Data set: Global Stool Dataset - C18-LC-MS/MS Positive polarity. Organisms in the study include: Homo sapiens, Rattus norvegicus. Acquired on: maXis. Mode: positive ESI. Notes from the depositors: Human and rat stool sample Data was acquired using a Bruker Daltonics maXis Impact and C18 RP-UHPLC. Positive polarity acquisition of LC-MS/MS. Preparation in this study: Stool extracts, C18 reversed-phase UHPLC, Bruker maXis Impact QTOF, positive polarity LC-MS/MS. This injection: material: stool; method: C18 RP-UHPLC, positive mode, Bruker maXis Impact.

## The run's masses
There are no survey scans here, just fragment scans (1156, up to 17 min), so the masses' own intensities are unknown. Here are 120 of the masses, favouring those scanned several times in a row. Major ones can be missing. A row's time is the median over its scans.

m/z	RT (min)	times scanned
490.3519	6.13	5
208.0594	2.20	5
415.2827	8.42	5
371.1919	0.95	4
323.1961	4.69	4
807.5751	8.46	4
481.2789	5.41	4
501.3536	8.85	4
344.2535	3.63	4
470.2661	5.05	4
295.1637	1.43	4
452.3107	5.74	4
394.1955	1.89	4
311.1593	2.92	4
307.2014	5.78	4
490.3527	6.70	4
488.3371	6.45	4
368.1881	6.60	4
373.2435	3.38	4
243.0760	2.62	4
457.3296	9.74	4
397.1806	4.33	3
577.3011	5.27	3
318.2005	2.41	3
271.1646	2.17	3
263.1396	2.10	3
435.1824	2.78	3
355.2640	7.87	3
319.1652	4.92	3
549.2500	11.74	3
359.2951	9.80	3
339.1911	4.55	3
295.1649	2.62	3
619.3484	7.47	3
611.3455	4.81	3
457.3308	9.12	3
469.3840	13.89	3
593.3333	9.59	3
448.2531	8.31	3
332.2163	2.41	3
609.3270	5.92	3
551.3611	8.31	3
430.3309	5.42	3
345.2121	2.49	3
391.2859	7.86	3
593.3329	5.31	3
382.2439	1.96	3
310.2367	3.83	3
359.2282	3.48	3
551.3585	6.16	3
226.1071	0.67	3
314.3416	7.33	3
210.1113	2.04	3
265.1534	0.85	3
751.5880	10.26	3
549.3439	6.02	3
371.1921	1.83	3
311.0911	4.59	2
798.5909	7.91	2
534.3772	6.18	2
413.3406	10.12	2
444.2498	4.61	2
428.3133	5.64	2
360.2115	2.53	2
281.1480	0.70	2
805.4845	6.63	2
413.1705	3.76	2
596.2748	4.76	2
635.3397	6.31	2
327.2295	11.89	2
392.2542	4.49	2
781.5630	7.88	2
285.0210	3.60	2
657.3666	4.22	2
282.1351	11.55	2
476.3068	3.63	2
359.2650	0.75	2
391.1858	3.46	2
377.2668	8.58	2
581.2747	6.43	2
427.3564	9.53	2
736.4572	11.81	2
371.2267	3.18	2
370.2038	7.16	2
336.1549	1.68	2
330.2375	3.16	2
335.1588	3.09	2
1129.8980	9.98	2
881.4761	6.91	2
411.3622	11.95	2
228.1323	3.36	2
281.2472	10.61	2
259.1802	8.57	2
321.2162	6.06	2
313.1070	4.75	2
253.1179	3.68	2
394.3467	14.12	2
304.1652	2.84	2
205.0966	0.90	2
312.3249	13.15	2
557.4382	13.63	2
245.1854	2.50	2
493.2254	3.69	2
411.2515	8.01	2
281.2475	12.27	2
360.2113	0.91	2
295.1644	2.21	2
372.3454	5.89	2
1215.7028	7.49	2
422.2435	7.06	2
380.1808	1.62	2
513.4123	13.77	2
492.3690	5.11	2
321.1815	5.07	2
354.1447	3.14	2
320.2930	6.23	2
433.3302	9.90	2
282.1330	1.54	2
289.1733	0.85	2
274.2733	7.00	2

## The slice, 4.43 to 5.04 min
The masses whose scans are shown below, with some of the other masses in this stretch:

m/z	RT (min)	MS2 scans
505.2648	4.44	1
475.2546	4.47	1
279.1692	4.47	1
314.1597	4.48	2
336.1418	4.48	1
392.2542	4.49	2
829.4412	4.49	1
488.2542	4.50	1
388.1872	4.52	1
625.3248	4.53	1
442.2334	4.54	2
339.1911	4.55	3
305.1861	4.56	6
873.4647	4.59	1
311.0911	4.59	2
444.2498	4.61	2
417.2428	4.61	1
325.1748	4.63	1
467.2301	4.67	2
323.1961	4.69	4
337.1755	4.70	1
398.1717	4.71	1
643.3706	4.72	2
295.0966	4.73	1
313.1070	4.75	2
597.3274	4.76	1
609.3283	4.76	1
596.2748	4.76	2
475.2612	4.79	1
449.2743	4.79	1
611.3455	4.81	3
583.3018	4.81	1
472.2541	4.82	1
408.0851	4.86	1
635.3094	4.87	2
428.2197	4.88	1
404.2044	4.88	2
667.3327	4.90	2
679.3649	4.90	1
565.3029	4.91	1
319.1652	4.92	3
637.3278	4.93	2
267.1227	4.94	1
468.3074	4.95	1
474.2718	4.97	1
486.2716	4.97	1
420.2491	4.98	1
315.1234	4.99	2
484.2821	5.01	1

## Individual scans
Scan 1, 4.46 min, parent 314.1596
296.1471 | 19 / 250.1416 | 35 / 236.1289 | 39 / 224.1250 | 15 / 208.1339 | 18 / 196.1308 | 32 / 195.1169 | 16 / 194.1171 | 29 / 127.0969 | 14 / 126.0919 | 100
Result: Ion formula probably C15H24NO6+. (p = 0.61).
Assigned peaks: 126.0919 C7H12NO+; 194.1171 C11H16NO2+; 208.1339 C12H18NO2+; 236.1289 C13H18NO3+; 250.1416 C14H20NO3+; 296.1471 C15H22NO5+
Chance of each structure for C15H23NO6 [M+H]+: COC(=O)c1ccc(OCC(O)CN(CCO)CCO)cc1 (0.14); none of these (0.86)

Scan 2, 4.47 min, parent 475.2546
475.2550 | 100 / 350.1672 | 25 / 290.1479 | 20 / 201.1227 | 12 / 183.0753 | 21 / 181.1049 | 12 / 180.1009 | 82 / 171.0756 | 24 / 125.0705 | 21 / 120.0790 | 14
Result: No annotation.

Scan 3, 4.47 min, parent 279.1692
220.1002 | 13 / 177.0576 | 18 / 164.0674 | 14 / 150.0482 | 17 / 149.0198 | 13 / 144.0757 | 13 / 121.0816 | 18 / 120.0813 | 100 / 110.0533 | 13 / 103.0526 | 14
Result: Small ions: 120.0813 C8H10N+. Often a marker: 120.0813 (phenylalanine immonium); isomers are possible.

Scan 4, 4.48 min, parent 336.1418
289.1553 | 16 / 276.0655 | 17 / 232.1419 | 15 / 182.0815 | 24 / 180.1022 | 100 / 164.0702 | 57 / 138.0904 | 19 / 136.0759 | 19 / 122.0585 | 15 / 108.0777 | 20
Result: Small ions: 136.0759 C8H10NO+. Often a marker: 136.0759 (tyrosine immonium); isomers are possible.

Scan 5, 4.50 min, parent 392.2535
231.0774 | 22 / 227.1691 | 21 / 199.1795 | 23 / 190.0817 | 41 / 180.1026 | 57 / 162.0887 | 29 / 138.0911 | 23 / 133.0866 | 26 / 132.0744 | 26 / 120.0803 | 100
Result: Ion formula probably C21H34N3O4+.

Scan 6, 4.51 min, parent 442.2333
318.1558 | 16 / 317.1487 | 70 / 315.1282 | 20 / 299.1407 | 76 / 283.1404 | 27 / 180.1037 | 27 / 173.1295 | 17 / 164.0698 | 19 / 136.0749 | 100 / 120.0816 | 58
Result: Likely formula C24H31N3O5 ([M+H]+, ion C24H32N3O5+). (p = 0.71).
Assigned peaks: 120.0816 C8H10N+; 136.0749 C8H10NO+; 164.0698 C9H10NO2+; 299.1407 C22H19O+; 317.1487 C17H21N2O4+
Chance of each structure for C24H31N3O5 [M+H]+: Tyr-Phe-Leu, CC(C)CC(NC(=O)C(Cc1ccccc1)NC(=O)C(N)Cc1ccc(O)cc1)C(=O)O (0.14); Tyr-Leu-Phe, CC(C)CC(NC(=O)C(N)Cc1ccc(O)cc1)C(=O)NC(Cc1ccccc1)C(=O)O (0.09); Phe-Tyr-Ile, CCC(C)C(NC(=O)C(Cc1ccc(O)cc1)NC(=O)C(N)Cc1ccccc1)C(=O)O (0.06); Phe-Tyr-Leu, CC(C)CC(NC(=O)C(Cc1ccc(O)cc1)NC(=O)C(N)Cc1ccccc1)C(=O)O (0.05); Tyr-Ile-Phe, CCC(C)C(NC(=O)C(N)Cc1ccc(O)cc1)C(=O)NC(Cc1ccccc1)C(=O)O (0.05); none of these (0.61)

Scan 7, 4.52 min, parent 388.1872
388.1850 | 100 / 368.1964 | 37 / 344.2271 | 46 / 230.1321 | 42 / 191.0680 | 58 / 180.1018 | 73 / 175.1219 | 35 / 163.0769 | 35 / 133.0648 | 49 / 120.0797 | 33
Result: Likely formula C20H25N3O5 ([M+H]+, ion C20H26N3O5+). A better scan would help confirm this. (p = 0.77).
Assigned peaks: 120.0797 C8H10N+; 133.0648 C9H9O+; 175.1219 C11H15N2+; 180.1018 C10H14NO2+; 388.1850 precursor

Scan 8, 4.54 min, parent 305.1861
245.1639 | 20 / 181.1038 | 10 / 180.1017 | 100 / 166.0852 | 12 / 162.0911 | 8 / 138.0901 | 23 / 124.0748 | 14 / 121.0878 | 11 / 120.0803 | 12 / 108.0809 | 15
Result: Ion formula C17H25N2O3+; adduct and structure open. (p = 0.98).
Assigned peaks: 108.0809 C7H10N+; 120.0803 C8H10N+; 124.0748 C7H10NO+; 138.0901 C8H12NO+; 162.0911 C10H12NO+; 166.0852 C9H12NO2+; 180.1017 C10H14NO2+; 245.1639 C15H21N2O+

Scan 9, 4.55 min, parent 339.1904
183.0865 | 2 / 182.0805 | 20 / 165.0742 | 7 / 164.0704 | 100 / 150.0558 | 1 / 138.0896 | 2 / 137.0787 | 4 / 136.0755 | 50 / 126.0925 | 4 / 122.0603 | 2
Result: Tentative formulas, best first: C17H27N2O5+, score 0.47.

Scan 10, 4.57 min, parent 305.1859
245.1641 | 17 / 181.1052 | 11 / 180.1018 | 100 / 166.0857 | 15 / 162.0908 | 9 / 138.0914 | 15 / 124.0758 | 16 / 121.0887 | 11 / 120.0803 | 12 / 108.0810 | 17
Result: Ion formula C17H25N2O3+; adduct and structure open. (p = 0.98).
Assigned peaks: 108.0810 C7H10N+; 120.0803 C8H10N+; 124.0758 C7H10NO+; 138.0914 C8H12NO+; 162.0908 C10H12NO+; 166.0857 C9H12NO2+; 180.1018 C10H14NO2+; 245.1641 C15H21N2O+

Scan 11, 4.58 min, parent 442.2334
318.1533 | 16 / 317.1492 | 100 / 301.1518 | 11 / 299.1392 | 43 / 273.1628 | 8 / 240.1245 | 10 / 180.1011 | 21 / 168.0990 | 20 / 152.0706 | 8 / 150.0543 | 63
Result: Ion formula C24H32N3O5+; adduct and structure open. (p = 0.92).
Assigned peaks: 150.0543 C8H8NO2+; 152.0706 C8H10NO2+; 180.1011 C10H14NO2+; 273.1628 C21H21+; 299.1392 C17H19N2O3+; 301.1518 C17H21N2O3+; 317.1492 C17H21N2O4+

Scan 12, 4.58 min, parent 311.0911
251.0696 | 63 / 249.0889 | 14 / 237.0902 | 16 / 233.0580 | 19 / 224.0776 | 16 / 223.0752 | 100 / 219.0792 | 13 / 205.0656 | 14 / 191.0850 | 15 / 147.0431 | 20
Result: Ion formula C18H15O5+; adduct and structure open. (p = 0.99).
Assigned peaks: 147.0431 C9H7O2+; 191.0850 C15H11+; 205.0656 C15H9O+; 219.0792 C16H11O+; 223.0752 C15H11O2+; 233.0580 C16H9O2+; 237.0902 C16H13O2+; 249.0889 C17H13O2+; 251.0696 C16H11O3+

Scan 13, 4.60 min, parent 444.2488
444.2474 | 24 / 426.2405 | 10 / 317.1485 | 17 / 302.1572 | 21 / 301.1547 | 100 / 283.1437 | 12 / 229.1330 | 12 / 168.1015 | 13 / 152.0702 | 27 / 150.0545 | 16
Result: Likely formula C24H33N3O5 ([M+H]+, ion C24H34N3O5+). (p = 0.89). Class: Tetrapyrroles and derivatives.
Assigned peaks: 150.0545 C8H8NO2+; 152.0702 C8H10NO2+; 168.1015 C9H14NO2+; 229.1330 C14H17N2O+; 283.1437 C17H19N2O2+; 301.1547 C17H21N2O3+; 317.1485 C17H21N2O4+; 426.2405 C24H32N3O4+; 444.2474 precursor

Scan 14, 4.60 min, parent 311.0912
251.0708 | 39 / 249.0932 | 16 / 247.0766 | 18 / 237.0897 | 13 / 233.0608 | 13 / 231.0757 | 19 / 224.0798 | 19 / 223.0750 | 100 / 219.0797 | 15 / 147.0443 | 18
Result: Ion formula C18H15O5+; adduct and structure open. (p = 0.99).
Assigned peaks: 147.0443 C9H7O2+; 219.0797 C16H11O+; 223.0750 C15H11O2+; 233.0608 C16H9O2+; 237.0897 C16H13O2+; 247.0766 C17H11O2+; 251.0708 C16H11O3+

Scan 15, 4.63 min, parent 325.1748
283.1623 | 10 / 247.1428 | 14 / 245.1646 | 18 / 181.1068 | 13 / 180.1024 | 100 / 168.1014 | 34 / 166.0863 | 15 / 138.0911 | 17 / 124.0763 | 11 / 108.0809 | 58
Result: Ion formula probably C16H25N2O5+. (p = 0.81).
Assigned peaks: 108.0809 C7H10N+; 124.0763 C7H10NO+; 138.0911 C8H12NO+; 166.0863 C9H12NO2+; 168.1014 C9H14NO2+; 180.1024 C10H14NO2+; 245.1646 C15H21N2O+; 247.1428 C14H19N2O2+; 283.1623 C14H23N2O4+

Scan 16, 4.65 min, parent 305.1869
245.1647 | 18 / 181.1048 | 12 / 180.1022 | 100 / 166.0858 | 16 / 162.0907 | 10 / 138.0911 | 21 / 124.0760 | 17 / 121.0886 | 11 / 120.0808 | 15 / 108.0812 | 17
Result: Ion formula C17H25N2O3+; adduct and structure open. (p = 0.98).
Assigned peaks: 108.0812 C7H10N+; 120.0808 C8H10N+; 124.0760 C7H10NO+; 138.0911 C8H12NO+; 162.0907 C10H12NO+; 166.0858 C9H12NO2+; 180.1022 C10H14NO2+; 245.1647 C15H21N2O+

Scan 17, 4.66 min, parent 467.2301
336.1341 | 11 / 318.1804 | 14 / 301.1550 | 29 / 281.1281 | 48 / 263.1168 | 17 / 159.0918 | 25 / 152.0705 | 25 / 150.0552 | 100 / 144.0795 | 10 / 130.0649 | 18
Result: Ion formula probably C25H31N4O5+. (p = 0.62).
Assigned peaks: 130.0649 C9H8N+; 144.0795 C10H10N+; 150.0552 C8H8NO2+; 152.0705 C8H10NO2+; 159.0918 C10H11N2+; 263.1168 C17H15N2O+; 281.1281 C17H17N2O2+; 301.1550 C17H21N2O3+; 318.1804 C17H24N3O3+; 336.1341 C19H18N3O3+

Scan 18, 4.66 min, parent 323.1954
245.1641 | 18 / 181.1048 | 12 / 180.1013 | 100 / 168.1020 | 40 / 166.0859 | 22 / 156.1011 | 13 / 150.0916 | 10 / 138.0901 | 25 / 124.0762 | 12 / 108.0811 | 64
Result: Ion formula probably C17H27N2O4+. (p = 0.64).
Assigned peaks: 108.0811 C7H10N+; 124.0762 C7H10NO+; 138.0901 C8H12NO+; 150.0916 C9H12NO+; 156.1011 C8H14NO2+; 166.0859 C9H12NO2+; 168.1020 C9H14NO2+; 180.1013 C10H14NO2+; 245.1641 C15H21N2O+

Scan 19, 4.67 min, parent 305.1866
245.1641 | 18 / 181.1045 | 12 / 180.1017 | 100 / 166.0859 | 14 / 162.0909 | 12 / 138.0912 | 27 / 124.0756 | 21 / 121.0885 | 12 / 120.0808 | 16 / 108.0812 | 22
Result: Ion formula C17H25N2O3+; adduct and structure open. (p = 0.98).
Assigned peaks: 108.0812 C7H10N+; 120.0808 C8H10N+; 124.0756 C7H10NO+; 138.0912 C8H12NO+; 162.0909 C10H12NO+; 166.0859 C9H12NO2+; 180.1017 C10H14NO2+; 245.1641 C15H21N2O+

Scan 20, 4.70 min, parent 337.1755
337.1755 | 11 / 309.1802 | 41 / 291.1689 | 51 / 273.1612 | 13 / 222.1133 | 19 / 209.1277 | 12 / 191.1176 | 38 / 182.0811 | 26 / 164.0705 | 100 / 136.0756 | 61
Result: Ion formula C17H25N2O5+; adduct and structure open. (p = 0.98).
Assigned peaks: 136.0756 C8H10NO+; 164.0705 C9H10NO2+; 182.0811 C9H12NO3+; 191.1176 C11H15N2O+; 209.1277 C11H17N2O2+; 222.1133 C12H16NO3+; 291.1689 C16H23N2O3+; 309.1802 C16H25N2O4+; 337.1755 precursor

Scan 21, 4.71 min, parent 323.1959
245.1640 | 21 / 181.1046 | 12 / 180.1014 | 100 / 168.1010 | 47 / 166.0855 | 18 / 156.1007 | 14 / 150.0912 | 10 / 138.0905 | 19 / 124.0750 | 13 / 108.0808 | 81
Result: Ion formula probably C17H27N2O4+. (p = 0.64).
Assigned peaks: 108.0808 C7H10N+; 124.0750 C7H10NO+; 138.0905 C8H12NO+; 150.0912 C9H12NO+; 156.1007 C8H14NO2+; 166.0855 C9H12NO2+; 168.1010 C9H14NO2+; 180.1014 C10H14NO2+; 245.1640 C15H21N2O+

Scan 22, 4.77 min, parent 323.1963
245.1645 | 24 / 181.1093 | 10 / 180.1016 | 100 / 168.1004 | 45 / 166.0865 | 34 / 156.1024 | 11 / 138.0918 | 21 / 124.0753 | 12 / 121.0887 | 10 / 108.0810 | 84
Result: Ion formula probably C17H27N2O4+. (p = 0.64).
Assigned peaks: 108.0810 C7H10N+; 124.0753 C7H10NO+; 138.0918 C8H12NO+; 156.1024 C8H14NO2+; 166.0865 C9H12NO2+; 168.1004 C9H14NO2+; 180.1016 C10H14NO2+; 245.1645 C15H21N2O+

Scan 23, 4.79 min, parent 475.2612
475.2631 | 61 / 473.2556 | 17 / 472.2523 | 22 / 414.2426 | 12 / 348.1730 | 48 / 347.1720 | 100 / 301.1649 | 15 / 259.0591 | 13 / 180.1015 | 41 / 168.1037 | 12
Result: Unknown.

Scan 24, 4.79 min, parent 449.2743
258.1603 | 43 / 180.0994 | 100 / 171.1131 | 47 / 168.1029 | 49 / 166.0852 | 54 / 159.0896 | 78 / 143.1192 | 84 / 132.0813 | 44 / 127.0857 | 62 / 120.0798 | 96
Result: Small ions: 132.0813 C9H10N+.

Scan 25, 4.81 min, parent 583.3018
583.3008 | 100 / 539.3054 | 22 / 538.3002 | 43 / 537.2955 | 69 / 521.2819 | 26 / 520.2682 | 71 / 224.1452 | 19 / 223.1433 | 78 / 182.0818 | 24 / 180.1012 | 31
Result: Losses from the precursor: CH2O2 to 537.2955.

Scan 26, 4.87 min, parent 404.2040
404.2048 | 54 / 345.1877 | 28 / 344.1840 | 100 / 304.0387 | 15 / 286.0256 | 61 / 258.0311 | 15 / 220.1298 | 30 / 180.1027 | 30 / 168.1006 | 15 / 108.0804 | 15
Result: Ion formula probably C20H31NNaO6+. (p = 0.59).
Assigned peaks: 108.0804 C7H10N+; 168.1006 C9H14NO2+; 180.1027 C10H14NO2+; 220.1298 C11H19NNaO2+; 404.2048 precursor

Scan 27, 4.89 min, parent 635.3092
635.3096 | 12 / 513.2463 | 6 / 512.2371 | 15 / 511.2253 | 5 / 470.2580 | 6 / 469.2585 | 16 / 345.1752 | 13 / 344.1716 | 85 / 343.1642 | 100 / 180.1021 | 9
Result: Ion formula probably C34H43N4O8+. (p = 0.53).
Assigned peaks: 180.1021 C10H14NO2+; 343.1642 C19H23N2O4+; 470.2580 C33H32N3+; 511.2253 C31H31N2O5+; 512.2371 C27H34N3O7+; 635.3096 precursor

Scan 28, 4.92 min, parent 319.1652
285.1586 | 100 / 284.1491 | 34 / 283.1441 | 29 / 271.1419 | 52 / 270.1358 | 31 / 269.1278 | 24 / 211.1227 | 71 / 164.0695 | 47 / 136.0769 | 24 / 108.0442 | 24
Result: Likely formula C17H22N2O4 ([M+H]+, ion C17H23N2O4+). A better scan would help confirm this. (p = 0.78).
Assigned peaks: 108.0442 C6H6NO+; 164.0695 C9H10NO2+; 211.1227 C14H15N2+; 269.1278 C16H17N2O2+; 271.1419 C16H19N2O2+; 283.1441 C17H19N2O2+

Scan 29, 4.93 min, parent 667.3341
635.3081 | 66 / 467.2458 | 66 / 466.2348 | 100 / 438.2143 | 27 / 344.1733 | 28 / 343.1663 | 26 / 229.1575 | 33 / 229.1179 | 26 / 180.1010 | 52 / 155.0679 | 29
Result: Losses from the precursor: CH4O to 635.3081.

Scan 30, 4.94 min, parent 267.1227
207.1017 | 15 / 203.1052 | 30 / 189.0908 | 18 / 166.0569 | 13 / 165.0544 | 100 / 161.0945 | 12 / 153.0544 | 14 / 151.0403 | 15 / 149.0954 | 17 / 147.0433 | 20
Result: Ion formula C14H19O5+; adduct and structure open. (p = 0.98).
Assigned peaks: 147.0433 C9H7O2+; 149.0954 C10H13O+; 153.0544 C8H9O3+; 161.0945 C11H13O+; 165.0544 C9H9O3+; 189.0908 C12H13O2+; 203.1052 C13H15O2+; 207.1017 C12H15O3+

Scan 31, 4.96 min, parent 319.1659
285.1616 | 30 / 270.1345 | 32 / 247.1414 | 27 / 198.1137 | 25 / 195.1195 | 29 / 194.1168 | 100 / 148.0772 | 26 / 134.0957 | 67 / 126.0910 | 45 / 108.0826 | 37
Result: Likely formula C17H22N2O4 ([M+H]+, ion C17H23N2O4+). A better scan would help confirm this. (p = 0.76).
Assigned peaks: 126.0910 C7H12NO+; 134.0957 C9H12N+; 194.1168 C11H16NO2+; 247.1414 C14H19N2O2+

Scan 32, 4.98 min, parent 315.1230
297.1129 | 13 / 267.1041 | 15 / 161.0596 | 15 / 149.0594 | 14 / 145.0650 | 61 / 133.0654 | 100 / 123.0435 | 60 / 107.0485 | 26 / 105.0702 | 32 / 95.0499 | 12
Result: Likely formula C18H18O5 ([M+H]+, ion C18H19O5+). (p = 0.87).
Assigned peaks: 95.0499 C6H7O+; 105.0702 C8H9+; 107.0485 C7H7O+; 123.0435 C7H7O2+; 133.0654 C9H9O+; 145.0650 C10H9O+; 149.0594 C9H9O2+; 161.0596 C10H9O2+; 297.1129 C18H17O4+
Chance of each structure for C18H18O5 [M+H]+: 5-Hydroxyenterolactone, O=C1OCC(Cc2cccc(O)c2)C1Cc1cc(O)cc(O)c1 (0.21); 4'-Hydroxyenterolactone, O=C1OCC(Cc2ccc(O)c(O)c2)C1Cc1cccc(O)c1 (0.10); 4-Hydroxyenterolactone, O=C1OCC(Cc2cccc(O)c2)C1Cc1ccc(O)c(O)c1 (0.08); 2-Hydroxyenterolactone, O=C1OCC(Cc2cccc(O)c2)C1Cc1cccc(O)c1O (0.04); 6-Hydroxyenterolactone, O=C1OCC(Cc2cccc(O)c2)C1Cc1cc(O)ccc1O (0.04); none of these (0.53)

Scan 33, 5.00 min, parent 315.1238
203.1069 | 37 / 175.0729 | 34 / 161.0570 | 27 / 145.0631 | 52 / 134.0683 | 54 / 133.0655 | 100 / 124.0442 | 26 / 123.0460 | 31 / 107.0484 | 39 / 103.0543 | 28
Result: Likely formula C18H18O5 ([M+H]+, ion C18H19O5+). Some main peaks are unassigned, so the spectrum may be mixed.

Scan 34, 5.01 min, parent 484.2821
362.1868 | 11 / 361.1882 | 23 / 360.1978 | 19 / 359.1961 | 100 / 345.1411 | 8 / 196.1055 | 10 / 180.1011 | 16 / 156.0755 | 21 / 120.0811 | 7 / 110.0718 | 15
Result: Small ions: 120.0811 C8H10N+.

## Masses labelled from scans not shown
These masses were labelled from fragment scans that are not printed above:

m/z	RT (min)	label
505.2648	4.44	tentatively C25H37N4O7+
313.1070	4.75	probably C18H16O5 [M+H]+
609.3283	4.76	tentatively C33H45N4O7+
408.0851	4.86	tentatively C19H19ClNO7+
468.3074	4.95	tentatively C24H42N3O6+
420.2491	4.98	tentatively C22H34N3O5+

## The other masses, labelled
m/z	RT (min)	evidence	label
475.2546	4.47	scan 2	no label
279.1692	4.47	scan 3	no label
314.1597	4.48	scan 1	tentatively C15H24NO6+
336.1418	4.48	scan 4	no label
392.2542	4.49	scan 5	tentatively C21H34N3O4+
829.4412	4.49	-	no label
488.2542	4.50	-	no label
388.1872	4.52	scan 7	probably C20H25N3O5 [M+H]+
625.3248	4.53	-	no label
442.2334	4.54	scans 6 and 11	probably C24H31N3O5 [M+H]+
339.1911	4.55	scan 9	no label
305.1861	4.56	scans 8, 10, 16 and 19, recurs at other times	C17H25N2O3+ (perhaps background, or a peak's tail)
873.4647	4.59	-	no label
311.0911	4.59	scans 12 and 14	C18H15O5+
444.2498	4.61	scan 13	probably C24H33N3O5 [M+H]+
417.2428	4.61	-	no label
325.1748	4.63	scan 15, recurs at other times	tentatively C16H25N2O5+ (perhaps background, or a peak's tail)
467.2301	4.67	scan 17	tentatively C25H31N4O5+
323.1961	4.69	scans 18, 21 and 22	tentatively C17H27N2O4+
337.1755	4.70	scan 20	C17H25N2O5+
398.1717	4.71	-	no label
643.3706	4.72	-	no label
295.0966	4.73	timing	probably [M+H-H2O]+ of the molecule that gives 313.1070 (C18H16O5)
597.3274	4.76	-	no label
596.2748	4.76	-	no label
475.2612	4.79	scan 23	no label
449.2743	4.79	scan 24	no label
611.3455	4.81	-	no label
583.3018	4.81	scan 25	no label
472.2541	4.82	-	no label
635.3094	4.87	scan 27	tentatively C34H43N4O8+
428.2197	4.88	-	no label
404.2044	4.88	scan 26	tentatively C20H31NNaO6+
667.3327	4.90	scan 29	no label
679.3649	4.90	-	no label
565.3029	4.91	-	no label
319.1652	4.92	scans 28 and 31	probably C17H22N2O4 [M+H]+
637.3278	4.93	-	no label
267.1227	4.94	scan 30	C14H19O5+
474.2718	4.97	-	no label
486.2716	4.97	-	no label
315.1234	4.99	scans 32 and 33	probably C18H18O5 [M+H]+
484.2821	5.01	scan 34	no label

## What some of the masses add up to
- At 4.75 min, 2 masses probably come from one molecule, C18H16O5: 313.1070 [M+H]+ and 295.0966 [M+H-H2O]+.